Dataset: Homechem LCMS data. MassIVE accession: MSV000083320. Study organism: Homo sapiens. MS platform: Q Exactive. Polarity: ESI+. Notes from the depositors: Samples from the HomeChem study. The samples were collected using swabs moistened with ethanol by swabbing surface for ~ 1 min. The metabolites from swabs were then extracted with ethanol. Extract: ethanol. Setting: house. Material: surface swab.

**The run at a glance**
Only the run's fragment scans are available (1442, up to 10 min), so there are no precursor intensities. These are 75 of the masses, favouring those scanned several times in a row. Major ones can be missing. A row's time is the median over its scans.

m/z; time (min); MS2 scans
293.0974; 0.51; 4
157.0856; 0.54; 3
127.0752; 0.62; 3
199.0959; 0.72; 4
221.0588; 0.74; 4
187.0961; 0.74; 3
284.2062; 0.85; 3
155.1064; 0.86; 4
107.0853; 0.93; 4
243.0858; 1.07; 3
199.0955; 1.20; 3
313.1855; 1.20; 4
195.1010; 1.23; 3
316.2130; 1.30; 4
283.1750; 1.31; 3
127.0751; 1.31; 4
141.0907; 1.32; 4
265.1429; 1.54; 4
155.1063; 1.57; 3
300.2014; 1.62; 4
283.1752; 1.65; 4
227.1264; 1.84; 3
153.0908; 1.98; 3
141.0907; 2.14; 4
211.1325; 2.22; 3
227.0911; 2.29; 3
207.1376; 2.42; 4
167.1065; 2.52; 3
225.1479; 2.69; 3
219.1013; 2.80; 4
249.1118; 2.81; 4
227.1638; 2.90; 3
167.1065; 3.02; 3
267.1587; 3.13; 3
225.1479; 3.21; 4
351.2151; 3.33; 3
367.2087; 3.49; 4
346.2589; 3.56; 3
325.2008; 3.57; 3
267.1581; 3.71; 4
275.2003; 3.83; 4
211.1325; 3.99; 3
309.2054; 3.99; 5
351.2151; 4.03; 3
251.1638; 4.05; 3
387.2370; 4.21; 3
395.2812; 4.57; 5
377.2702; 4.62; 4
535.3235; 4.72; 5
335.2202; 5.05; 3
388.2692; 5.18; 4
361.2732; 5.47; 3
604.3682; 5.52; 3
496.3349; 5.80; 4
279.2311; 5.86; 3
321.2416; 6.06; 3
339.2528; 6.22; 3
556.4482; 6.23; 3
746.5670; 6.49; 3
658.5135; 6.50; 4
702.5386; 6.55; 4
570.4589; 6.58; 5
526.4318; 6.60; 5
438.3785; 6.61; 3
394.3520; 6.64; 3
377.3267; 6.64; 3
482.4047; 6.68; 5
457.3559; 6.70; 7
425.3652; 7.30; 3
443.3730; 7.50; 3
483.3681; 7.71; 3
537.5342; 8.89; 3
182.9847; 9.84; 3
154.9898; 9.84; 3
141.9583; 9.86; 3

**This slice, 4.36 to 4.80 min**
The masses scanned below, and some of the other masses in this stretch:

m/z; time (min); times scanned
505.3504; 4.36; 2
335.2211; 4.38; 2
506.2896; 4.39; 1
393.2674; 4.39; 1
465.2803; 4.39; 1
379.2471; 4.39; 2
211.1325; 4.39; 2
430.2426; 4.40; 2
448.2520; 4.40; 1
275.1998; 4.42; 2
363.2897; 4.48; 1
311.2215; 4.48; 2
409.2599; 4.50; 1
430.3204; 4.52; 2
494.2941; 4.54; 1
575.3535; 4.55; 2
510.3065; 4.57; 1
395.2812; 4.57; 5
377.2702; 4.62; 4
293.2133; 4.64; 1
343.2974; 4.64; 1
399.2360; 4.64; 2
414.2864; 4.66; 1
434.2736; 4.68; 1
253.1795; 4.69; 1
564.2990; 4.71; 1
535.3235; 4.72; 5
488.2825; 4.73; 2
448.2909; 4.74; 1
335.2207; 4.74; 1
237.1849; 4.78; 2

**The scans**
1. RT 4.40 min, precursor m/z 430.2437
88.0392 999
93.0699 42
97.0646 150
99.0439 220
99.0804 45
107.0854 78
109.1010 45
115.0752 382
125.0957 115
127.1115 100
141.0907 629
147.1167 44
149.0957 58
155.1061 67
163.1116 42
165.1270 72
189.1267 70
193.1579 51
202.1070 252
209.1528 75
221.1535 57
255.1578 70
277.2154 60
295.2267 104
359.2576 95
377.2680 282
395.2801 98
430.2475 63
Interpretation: Tentative composition C21H36NO8+. The call may need more than this one scan. Confidence 0.65.
Peak assignments: 430.2475 precursor; 295.2267 C18H31O3+; 277.2154 C18H29O2+; 255.1578 C14H23O4+; 221.1535 C14H21O2+; 209.1528 C13H21O2+; 202.1070 C9H16NO4+; 193.1579 C13H21O+; 189.1267 C13H17O+; 165.1270 C11H17O+; 163.1116 C11H15O+; 155.1061 C9H15O2+; 149.0957 C10H13O+; 147.1167 C11H15+; 141.0907 C8H13O2+; 127.1115 C8H15O+; 115.0752 C6H11O2+; 109.1010 C8H13+; 107.0854 C8H11+; 99.0804 C6H11O+; 99.0439 C5H7O2+; 97.0646 C6H9O+; 93.0699 C7H9+

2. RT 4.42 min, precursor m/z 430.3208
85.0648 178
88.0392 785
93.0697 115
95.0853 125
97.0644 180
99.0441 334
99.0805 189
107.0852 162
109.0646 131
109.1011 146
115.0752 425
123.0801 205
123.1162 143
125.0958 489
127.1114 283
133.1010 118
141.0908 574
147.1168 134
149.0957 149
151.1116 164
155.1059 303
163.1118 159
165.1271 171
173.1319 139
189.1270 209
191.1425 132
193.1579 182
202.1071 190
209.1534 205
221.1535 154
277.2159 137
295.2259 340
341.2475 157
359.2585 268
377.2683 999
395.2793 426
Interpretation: Low-mass fragments fit 173.1319 C13H17+, 165.1271 C11H17O+, 163.1118 C11H15O+, 151.1116 C10H15O+, 149.0957 C10H13O+, 147.1168 C11H15+, 141.0908 C8H13O2+, 133.1010 C10H13+, 127.1114 C8H15O+, 123.1162 C9H15+, 123.0801 C8H11O+, 115.0752 C6H11O2+, 109.1011 C8H13+, 109.0646 C7H9O+, 107.0852 C8H11+, 99.0805 C6H11O+, 99.0441 C5H7O2+, 97.0644 C6H9O+, 95.0853 C7H11+, 93.0697 C7H9+, 88.0392 C3H6NO2+, 85.0648 C5H9O+. No confident formula. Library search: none.

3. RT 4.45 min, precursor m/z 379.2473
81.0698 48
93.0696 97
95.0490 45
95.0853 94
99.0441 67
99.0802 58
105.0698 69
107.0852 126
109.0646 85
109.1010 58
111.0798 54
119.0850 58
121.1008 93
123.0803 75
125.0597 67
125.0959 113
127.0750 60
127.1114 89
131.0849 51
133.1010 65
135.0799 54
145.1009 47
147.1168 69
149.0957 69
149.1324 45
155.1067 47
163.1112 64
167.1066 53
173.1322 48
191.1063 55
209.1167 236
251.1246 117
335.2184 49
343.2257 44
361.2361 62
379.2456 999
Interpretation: Likely formula C22H34O5 ([M+H]+, ion C22H35O5+). Confidence 0.82.
Peak assignments: 379.2456 precursor; 361.2361 C22H33O4+; 343.2257 C22H31O3+; 209.1167 C12H17O3+; 191.1063 C12H15O2+; 173.1322 C13H17+; 167.1066 C10H15O2+; 163.1112 C11H15O+; 155.1067 C9H15O2+; 149.1324 C11H17+; 149.0957 C10H13O+; 147.1168 C11H15+; 145.1009 C11H13+; 135.0799 C9H11O+; 133.1010 C10H13+; 131.0849 C10H11+; 127.1114 C8H15O+; 127.0750 C7H11O2+; 125.0597 C7H9O2+; 123.0803 C8H11O+; 121.1008 C9H13+; 119.0850 C9H11+; 111.0798 C7H11O+; 109.1010 C8H13+; 109.0646 C7H9O+; 107.0852 C8H11+; 105.0698 C8H9+; 99.0802 C6H11O+; 99.0441 C5H7O2+; 95.0853 C7H11+; 95.0490 C6H7O+; 93.0696 C7H9+; 81.0698 C6H9+

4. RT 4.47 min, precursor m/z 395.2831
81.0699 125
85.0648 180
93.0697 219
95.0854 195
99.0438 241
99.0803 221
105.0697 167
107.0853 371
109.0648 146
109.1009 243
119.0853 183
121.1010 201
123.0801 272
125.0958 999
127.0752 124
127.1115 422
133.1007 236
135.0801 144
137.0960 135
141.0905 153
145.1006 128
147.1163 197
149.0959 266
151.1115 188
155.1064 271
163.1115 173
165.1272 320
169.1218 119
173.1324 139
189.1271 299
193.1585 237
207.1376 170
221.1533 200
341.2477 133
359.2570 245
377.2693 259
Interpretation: Low-mass fragments fit 173.1324 C13H17+, 169.1218 C10H17O2+, 165.1272 C11H17O+, 163.1115 C11H15O+, 155.1064 C9H15O2+, 151.1115 C10H15O+, 149.0959 C10H13O+, 147.1163 C11H15+, 145.1006 C11H13+, 141.0905 C8H13O2+, 137.0960 C9H13O+, 135.0801 C9H11O+, 133.1007 C10H13+, 127.1115 C8H15O+, 127.0752 C7H11O2+, 123.0801 C8H11O+, 121.1010 C9H13+, 119.0853 C9H11+, 109.1009 C8H13+, 109.0648 C7H9O+, 107.0853 C8H11+, 105.0697 C8H9+, 99.0803 C6H11O+, 99.0438 C5H7O2+, 95.0854 C7H11+, 93.0697 C7H9+, 85.0648 C5H9O+, 81.0699 C6H9+. No confident formula. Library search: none.

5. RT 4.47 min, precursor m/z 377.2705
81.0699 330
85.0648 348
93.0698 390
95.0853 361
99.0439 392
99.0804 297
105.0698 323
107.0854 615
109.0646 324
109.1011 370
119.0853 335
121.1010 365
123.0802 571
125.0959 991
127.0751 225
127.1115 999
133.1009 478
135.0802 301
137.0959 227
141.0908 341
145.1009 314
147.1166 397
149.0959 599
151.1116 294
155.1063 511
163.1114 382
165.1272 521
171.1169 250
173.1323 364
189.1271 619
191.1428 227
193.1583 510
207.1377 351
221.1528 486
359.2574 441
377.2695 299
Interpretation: Ranked ion formulas (unconfirmed): C20H41O4S+ 0.86. Top candidate: [M+H]+ of C20H40O4S. Assuming C20H41O4S+: fragments: 207.1377 C13H19O2+, 193.1583 C13H21O+, 191.1428 C13H19O+, 189.1271 C13H17O+, 173.1323 C13H17+, 171.1169 C13H15+, 165.1272 C11H17O+, 163.1114 C11H15O+, 155.1063 C9H15O2+, 151.1116 C10H15O+, 149.0959 C10H13O+, 147.1166 C11H15+, 145.1009 C11H13+, 141.0908 C8H13O2+, 137.0959 C9H13O+, 135.0802 C9H11O+, 133.1009 C10H13+, 127.1115 C8H15O+, 127.0751 C7H11O2+, 123.0802 C8H11O+, 121.1010 C9H13+, 119.0853 C9H11+, 109.1011 C8H13+, 109.0646 C7H9O+, 107.0854 C8H11+, 105.0698 C8H9+, 99.0804 C6H11O+, 99.0439 C5H7O2+, 95.0853 C7H11+, 93.0698 C7H9+, 85.0648 C5H9O+, 81.0699 C6H9+. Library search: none.

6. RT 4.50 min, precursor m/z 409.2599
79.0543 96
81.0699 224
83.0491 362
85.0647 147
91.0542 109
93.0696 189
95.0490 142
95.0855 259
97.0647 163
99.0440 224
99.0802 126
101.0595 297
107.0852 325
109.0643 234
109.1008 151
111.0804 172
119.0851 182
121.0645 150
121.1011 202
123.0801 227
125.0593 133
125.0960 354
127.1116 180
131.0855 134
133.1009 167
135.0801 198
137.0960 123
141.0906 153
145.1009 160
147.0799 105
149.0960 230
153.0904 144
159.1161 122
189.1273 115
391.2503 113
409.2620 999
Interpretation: Losses from the precursor: H2O to 391.2503. Low-mass fragments fit 159.1161 C12H15+, 149.0960 C10H13O+, 145.1009 C11H13+, 141.0906 C8H13O2+, 137.0960 C9H13O+, 135.0801 C9H11O+, 133.1009 C10H13+, 131.0855 C10H11+, 127.1116 C8H15O+, 125.0593 C7H9O2+, 123.0801 C8H11O+, 121.1011 C9H13+, 121.0645 C8H9O+, 119.0851 C9H11+, 111.0804 C7H11O+, 109.1008 C8H13+, 109.0643 C7H9O+, 107.0852 C8H11+, 101.0595 C5H9O2+, 99.0802 C6H11O+, 99.0440 C5H7O2+, 97.0647 C6H9O+, 95.0855 C7H11+, 95.0490 C6H7O+, 93.0696 C7H9+, 91.0542 C7H7+, 85.0647 C5H9O+, 83.0491 C5H7O+, 81.0699 C6H9+, 79.0543 C6H7+. Possible markers: 91.0542 (benzyl or tropylium). Ranked ion formulas (unconfirmed): C20H41O6S+ 0.09. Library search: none.

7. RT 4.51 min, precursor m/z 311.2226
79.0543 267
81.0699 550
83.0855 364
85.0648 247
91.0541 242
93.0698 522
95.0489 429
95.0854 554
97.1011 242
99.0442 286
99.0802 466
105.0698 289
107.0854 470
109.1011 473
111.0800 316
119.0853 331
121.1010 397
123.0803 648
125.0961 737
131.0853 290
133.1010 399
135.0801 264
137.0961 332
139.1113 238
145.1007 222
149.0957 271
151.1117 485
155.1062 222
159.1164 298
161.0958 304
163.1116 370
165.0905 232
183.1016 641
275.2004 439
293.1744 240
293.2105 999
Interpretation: Losses from the precursor: 2 H2O to 275.2004. Low-mass fragments fit 163.1116 C11H15O+, 155.1062 C9H15O2+, 151.1117 C10H15O+, 149.0957 C10H13O+, 139.1113 C9H15O+, 137.0961 C9H13O+, 135.0801 C9H11O+, 133.1010 C10H13+, 123.0803 C8H11O+, 121.1010 C9H13+, 119.0853 C9H11+, 111.0800 C7H11O+, 109.1011 C8H13+, 107.0854 C8H11+, 105.0698 C8H9+, 99.0802 C6H11O+, 99.0442 C5H7O2+, 97.1011 C7H13+, 95.0854 C7H11+, 95.0489 C6H7O+, 93.0698 C7H9+, 91.0541 C7H7+, 85.0648 C5H9O+, 83.0855 C6H11+, 81.0699 C6H9+, 79.0543 C6H7+. Possible markers: 91.0541 (benzyl or tropylium). No confident formula. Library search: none.

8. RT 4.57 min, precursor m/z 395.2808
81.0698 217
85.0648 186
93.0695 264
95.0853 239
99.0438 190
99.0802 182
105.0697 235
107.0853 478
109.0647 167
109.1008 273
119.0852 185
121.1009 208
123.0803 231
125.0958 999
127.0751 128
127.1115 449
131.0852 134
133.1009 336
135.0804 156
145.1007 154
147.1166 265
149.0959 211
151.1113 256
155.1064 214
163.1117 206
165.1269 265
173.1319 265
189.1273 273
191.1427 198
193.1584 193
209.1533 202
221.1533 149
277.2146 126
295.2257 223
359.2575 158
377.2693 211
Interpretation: Losses from the precursor: H2O to 377.2693. Low-mass fragments fit 173.1319 C13H17+, 165.1269 C11H17O+, 163.1117 C11H15O+, 155.1064 C9H15O2+, 151.1113 C10H15O+, 149.0959 C10H13O+, 147.1166 C11H15+, 145.1007 C11H13+, 135.0804 C9H11O+, 133.1009 C10H13+, 131.0852 C10H11+, 127.1115 C8H15O+, 127.0751 C7H11O2+, 123.0803 C8H11O+, 121.1009 C9H13+, 119.0852 C9H11+, 109.1008 C8H13+, 109.0647 C7H9O+, 107.0853 C8H11+, 105.0697 C8H9+, 99.0802 C6H11O+, 99.0438 C5H7O2+, 95.0853 C7H11+, 93.0695 C7H9+, 85.0648 C5H9O+, 81.0698 C6H9+. No confident formula. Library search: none.

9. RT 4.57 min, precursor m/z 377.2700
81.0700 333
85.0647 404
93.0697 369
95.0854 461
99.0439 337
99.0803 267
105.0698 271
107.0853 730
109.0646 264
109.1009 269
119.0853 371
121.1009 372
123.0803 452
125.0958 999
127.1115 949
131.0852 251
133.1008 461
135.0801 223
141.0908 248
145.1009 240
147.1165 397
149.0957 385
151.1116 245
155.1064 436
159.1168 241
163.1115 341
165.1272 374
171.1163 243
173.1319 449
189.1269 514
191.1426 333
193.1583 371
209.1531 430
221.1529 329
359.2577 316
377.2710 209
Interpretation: Ranked ion formulas (unconfirmed): C20H41O4S+ 0.80. Top candidate: [M+H]+ of C20H40O4S. Assuming C20H41O4S+: fragment formulas: 193.1583 C13H21O+, 191.1426 C13H19O+, 189.1269 C13H17O+, 173.1319 C13H17+, 171.1163 C13H15+, 165.1272 C11H17O+, 163.1115 C11H15O+, 159.1168 C12H15+, 155.1064 C9H15O2+, 151.1116 C10H15O+, 149.0957 C10H13O+, 147.1165 C11H15+, 145.1009 C11H13+, 141.0908 C8H13O2+, 135.0801 C9H11O+, 133.1008 C10H13+, 131.0852 C10H11+, 127.1115 C8H15O+, 123.0803 C8H11O+, 121.1009 C9H13+, 119.0853 C9H11+, 109.1009 C8H13+, 109.0646 C7H9O+, 107.0853 C8H11+, 105.0698 C8H9+, 99.0803 C6H11O+, 99.0439 C5H7O2+, 95.0854 C7H11+, 93.0697 C7H9+, 85.0647 C5H9O+, 81.0700 C6H9+. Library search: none.

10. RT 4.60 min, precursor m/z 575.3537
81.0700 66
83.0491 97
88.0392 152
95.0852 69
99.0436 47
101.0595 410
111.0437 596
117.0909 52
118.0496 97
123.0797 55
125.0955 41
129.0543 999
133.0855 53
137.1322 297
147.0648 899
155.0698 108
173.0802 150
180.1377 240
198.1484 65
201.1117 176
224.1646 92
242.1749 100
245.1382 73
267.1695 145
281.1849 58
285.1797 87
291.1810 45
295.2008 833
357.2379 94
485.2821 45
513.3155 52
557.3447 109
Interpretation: Likely formula C28H50N2O10 ([M+H]+, ion C28H51N2O10+). Confidence 0.79.
Peak assignments: 513.3155 C26H45N2O8+; 357.2379 C18H33N2O5+; 295.2008 C16H27N2O3+; 285.1797 C14H25N2O4+; 281.1849 C15H25N2O3+; 267.1695 C14H23N2O3+; 245.1382 C12H21O5+; 242.1749 C13H24NO3+; 224.1646 C13H22NO2+; 201.1117 C10H17O4+; 198.1484 C11H20NO2+; 180.1377 C11H18NO+; 173.0802 C8H13O4+; 155.0698 C8H11O3+; 147.0648 C6H11O4+; 137.1322 C10H17+; 133.0855 C6H13O3+; 129.0543 C6H9O3+; 123.0797 C8H11O+; 118.0496 C4H8NO3+; 117.0909 C6H13O2+; 111.0437 C6H7O2+; 101.0595 C5H9O2+; 99.0436 C5H7O2+; 95.0852 C7H11+; 88.0392 C3H6NO2+; 83.0491 C5H7O+; 81.0700 C6H9+

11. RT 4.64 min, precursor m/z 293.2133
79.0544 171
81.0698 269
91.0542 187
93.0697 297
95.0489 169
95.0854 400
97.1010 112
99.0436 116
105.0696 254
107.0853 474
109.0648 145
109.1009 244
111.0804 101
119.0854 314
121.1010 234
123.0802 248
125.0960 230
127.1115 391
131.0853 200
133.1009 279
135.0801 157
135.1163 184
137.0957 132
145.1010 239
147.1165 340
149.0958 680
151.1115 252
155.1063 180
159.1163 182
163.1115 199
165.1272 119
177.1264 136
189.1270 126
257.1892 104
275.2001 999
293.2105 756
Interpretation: Low-mass fragments fit 93.0697 C7H9+, 91.0542 C7H7+, 81.0698 C6H9+, 79.0544 C6H7+. Possible markers: 91.0542 (benzyl or tropylium). No confident formula. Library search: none.

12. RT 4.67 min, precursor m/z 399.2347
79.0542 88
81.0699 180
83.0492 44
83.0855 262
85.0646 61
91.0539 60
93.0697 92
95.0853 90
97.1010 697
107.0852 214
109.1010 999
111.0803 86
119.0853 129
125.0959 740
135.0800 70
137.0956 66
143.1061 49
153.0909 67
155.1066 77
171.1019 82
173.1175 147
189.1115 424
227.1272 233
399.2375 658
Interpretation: Low-mass fragments fit 173.1175 C9H17O3+, 171.1019 C9H15O3+, 155.1066 C9H15O2+, 153.0909 C9H13O2+, 137.0956 C9H13O+, 135.0800 C9H11O+, 119.0853 C9H11+, 111.0803 C7H11O+, 109.1010 C8H13+, 107.0852 C8H11+, 97.1010 C7H13+, 95.0853 C7H11+, 93.0697 C7H9+, 91.0539 C7H7+, 85.0646 C5H9O+, 83.0855 C6H11+, 81.0699 C6H9+, 79.0542 C6H7+. Ranked ion formulas (unconfirmed): C19H36NaO7+ 0.19. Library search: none.

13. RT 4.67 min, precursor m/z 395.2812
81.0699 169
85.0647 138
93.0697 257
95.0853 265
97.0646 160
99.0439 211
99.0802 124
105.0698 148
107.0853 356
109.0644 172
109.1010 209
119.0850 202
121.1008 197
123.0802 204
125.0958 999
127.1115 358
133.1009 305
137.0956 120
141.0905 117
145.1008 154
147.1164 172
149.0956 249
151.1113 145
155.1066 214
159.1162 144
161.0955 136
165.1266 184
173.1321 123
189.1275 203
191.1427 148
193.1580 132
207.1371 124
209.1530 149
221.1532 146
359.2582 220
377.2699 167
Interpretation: Losses from the precursor: H2O to 377.2699. Low-mass fragments fit 173.1321 C13H17+, 159.1162 C12H15+, 155.1066 C9H15O2+, 151.1113 C10H15O+, 149.0956 C10H13O+, 147.1164 C11H15+, 145.1008 C11H13+, 141.0905 C8H13O2+, 137.0956 C9H13O+, 133.1009 C10H13+, 127.1115 C8H15O+, 123.0802 C8H11O+, 121.1008 C9H13+, 119.0850 C9H11+, 109.1010 C8H13+, 109.0644 C7H9O+, 107.0853 C8H11+, 105.0698 C8H9+, 99.0802 C6H11O+, 99.0439 C5H7O2+, 97.0646 C6H9O+, 95.0853 C7H11+, 93.0697 C7H9+, 85.0647 C5H9O+, 81.0699 C6H9+. Ranked ion formulas (unconfirmed): C20H43O5S+ 0.27. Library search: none.

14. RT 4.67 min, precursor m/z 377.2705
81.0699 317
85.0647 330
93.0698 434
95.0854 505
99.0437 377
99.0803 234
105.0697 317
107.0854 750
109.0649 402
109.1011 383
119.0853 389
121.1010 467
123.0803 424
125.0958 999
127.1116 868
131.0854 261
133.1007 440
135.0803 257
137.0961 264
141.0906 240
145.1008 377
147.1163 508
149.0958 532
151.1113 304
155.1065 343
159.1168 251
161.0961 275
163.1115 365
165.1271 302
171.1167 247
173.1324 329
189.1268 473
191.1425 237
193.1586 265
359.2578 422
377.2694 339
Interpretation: Low-mass fragments fit 173.1324 C13H17+, 171.1167 C13H15+, 165.1271 C11H17O+, 163.1115 C11H15O+, 159.1168 C12H15+, 155.1065 C9H15O2+, 151.1113 C10H15O+, 149.0958 C10H13O+, 147.1163 C11H15+, 145.1008 C11H13+, 141.0906 C8H13O2+, 137.0961 C9H13O+, 135.0803 C9H11O+, 133.1007 C10H13+, 131.0854 C10H11+, 127.1116 C8H15O+, 123.0803 C8H11O+, 121.1010 C9H13+, 119.0853 C9H11+, 109.1011 C8H13+, 109.0649 C7H9O+, 107.0854 C8H11+, 105.0697 C8H9+, 99.0803 C6H11O+, 99.0437 C5H7O2+, 95.0854 C7H11+, 93.0698 C7H9+, 85.0647 C5H9O+, 81.0699 C6H9+. Ranked ion formulas (unconfirmed): C20H41O4S+ 0.19. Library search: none.

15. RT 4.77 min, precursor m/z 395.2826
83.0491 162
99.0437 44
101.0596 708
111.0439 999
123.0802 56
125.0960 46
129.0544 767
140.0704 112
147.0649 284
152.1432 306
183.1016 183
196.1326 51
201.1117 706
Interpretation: Low-mass fragments fit 152.1432 C10H18N+, 147.0649 C6H11O4+, 140.0704 C7H10NO2+, 129.0544 C6H9O3+, 123.0802 C8H11O+, 111.0439 C6H7O2+, 101.0596 C5H9O2+, 83.0491 C5H7O+. No confident formula. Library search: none.

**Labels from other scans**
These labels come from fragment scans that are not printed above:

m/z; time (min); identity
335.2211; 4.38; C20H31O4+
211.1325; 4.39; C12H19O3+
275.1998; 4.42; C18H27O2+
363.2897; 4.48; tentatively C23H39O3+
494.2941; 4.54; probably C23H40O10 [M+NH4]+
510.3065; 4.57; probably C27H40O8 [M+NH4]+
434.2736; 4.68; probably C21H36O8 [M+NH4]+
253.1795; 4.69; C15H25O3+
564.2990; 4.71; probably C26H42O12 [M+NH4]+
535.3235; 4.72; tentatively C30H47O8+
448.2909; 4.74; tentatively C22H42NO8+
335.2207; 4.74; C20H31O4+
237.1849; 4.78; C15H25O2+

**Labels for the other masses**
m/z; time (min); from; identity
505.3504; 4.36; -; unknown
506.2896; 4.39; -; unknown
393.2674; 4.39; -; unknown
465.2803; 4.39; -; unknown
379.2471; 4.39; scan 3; probably C22H34O5 [M+H]+
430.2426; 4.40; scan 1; tentatively C21H36NO8+
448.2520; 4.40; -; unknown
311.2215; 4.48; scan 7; unknown
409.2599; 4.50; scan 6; unknown
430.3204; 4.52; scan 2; unknown
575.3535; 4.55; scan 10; probably C28H50N2O10 [M+H]+
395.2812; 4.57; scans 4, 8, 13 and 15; unknown
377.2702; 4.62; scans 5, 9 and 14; unknown
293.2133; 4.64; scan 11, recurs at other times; unknown (perhaps background, or a peak's tail)
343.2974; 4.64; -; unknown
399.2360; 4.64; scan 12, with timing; probably [M+H-H2O]+ of the molecule that gives 434.2736 (C21H36O8)
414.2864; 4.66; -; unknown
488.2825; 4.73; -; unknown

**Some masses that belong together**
- At 4.68 min, 2 masses probably come from one molecule, C21H36O8: 434.2736 [M+NH4]+ and 399.2360 [M+H-H2O]+.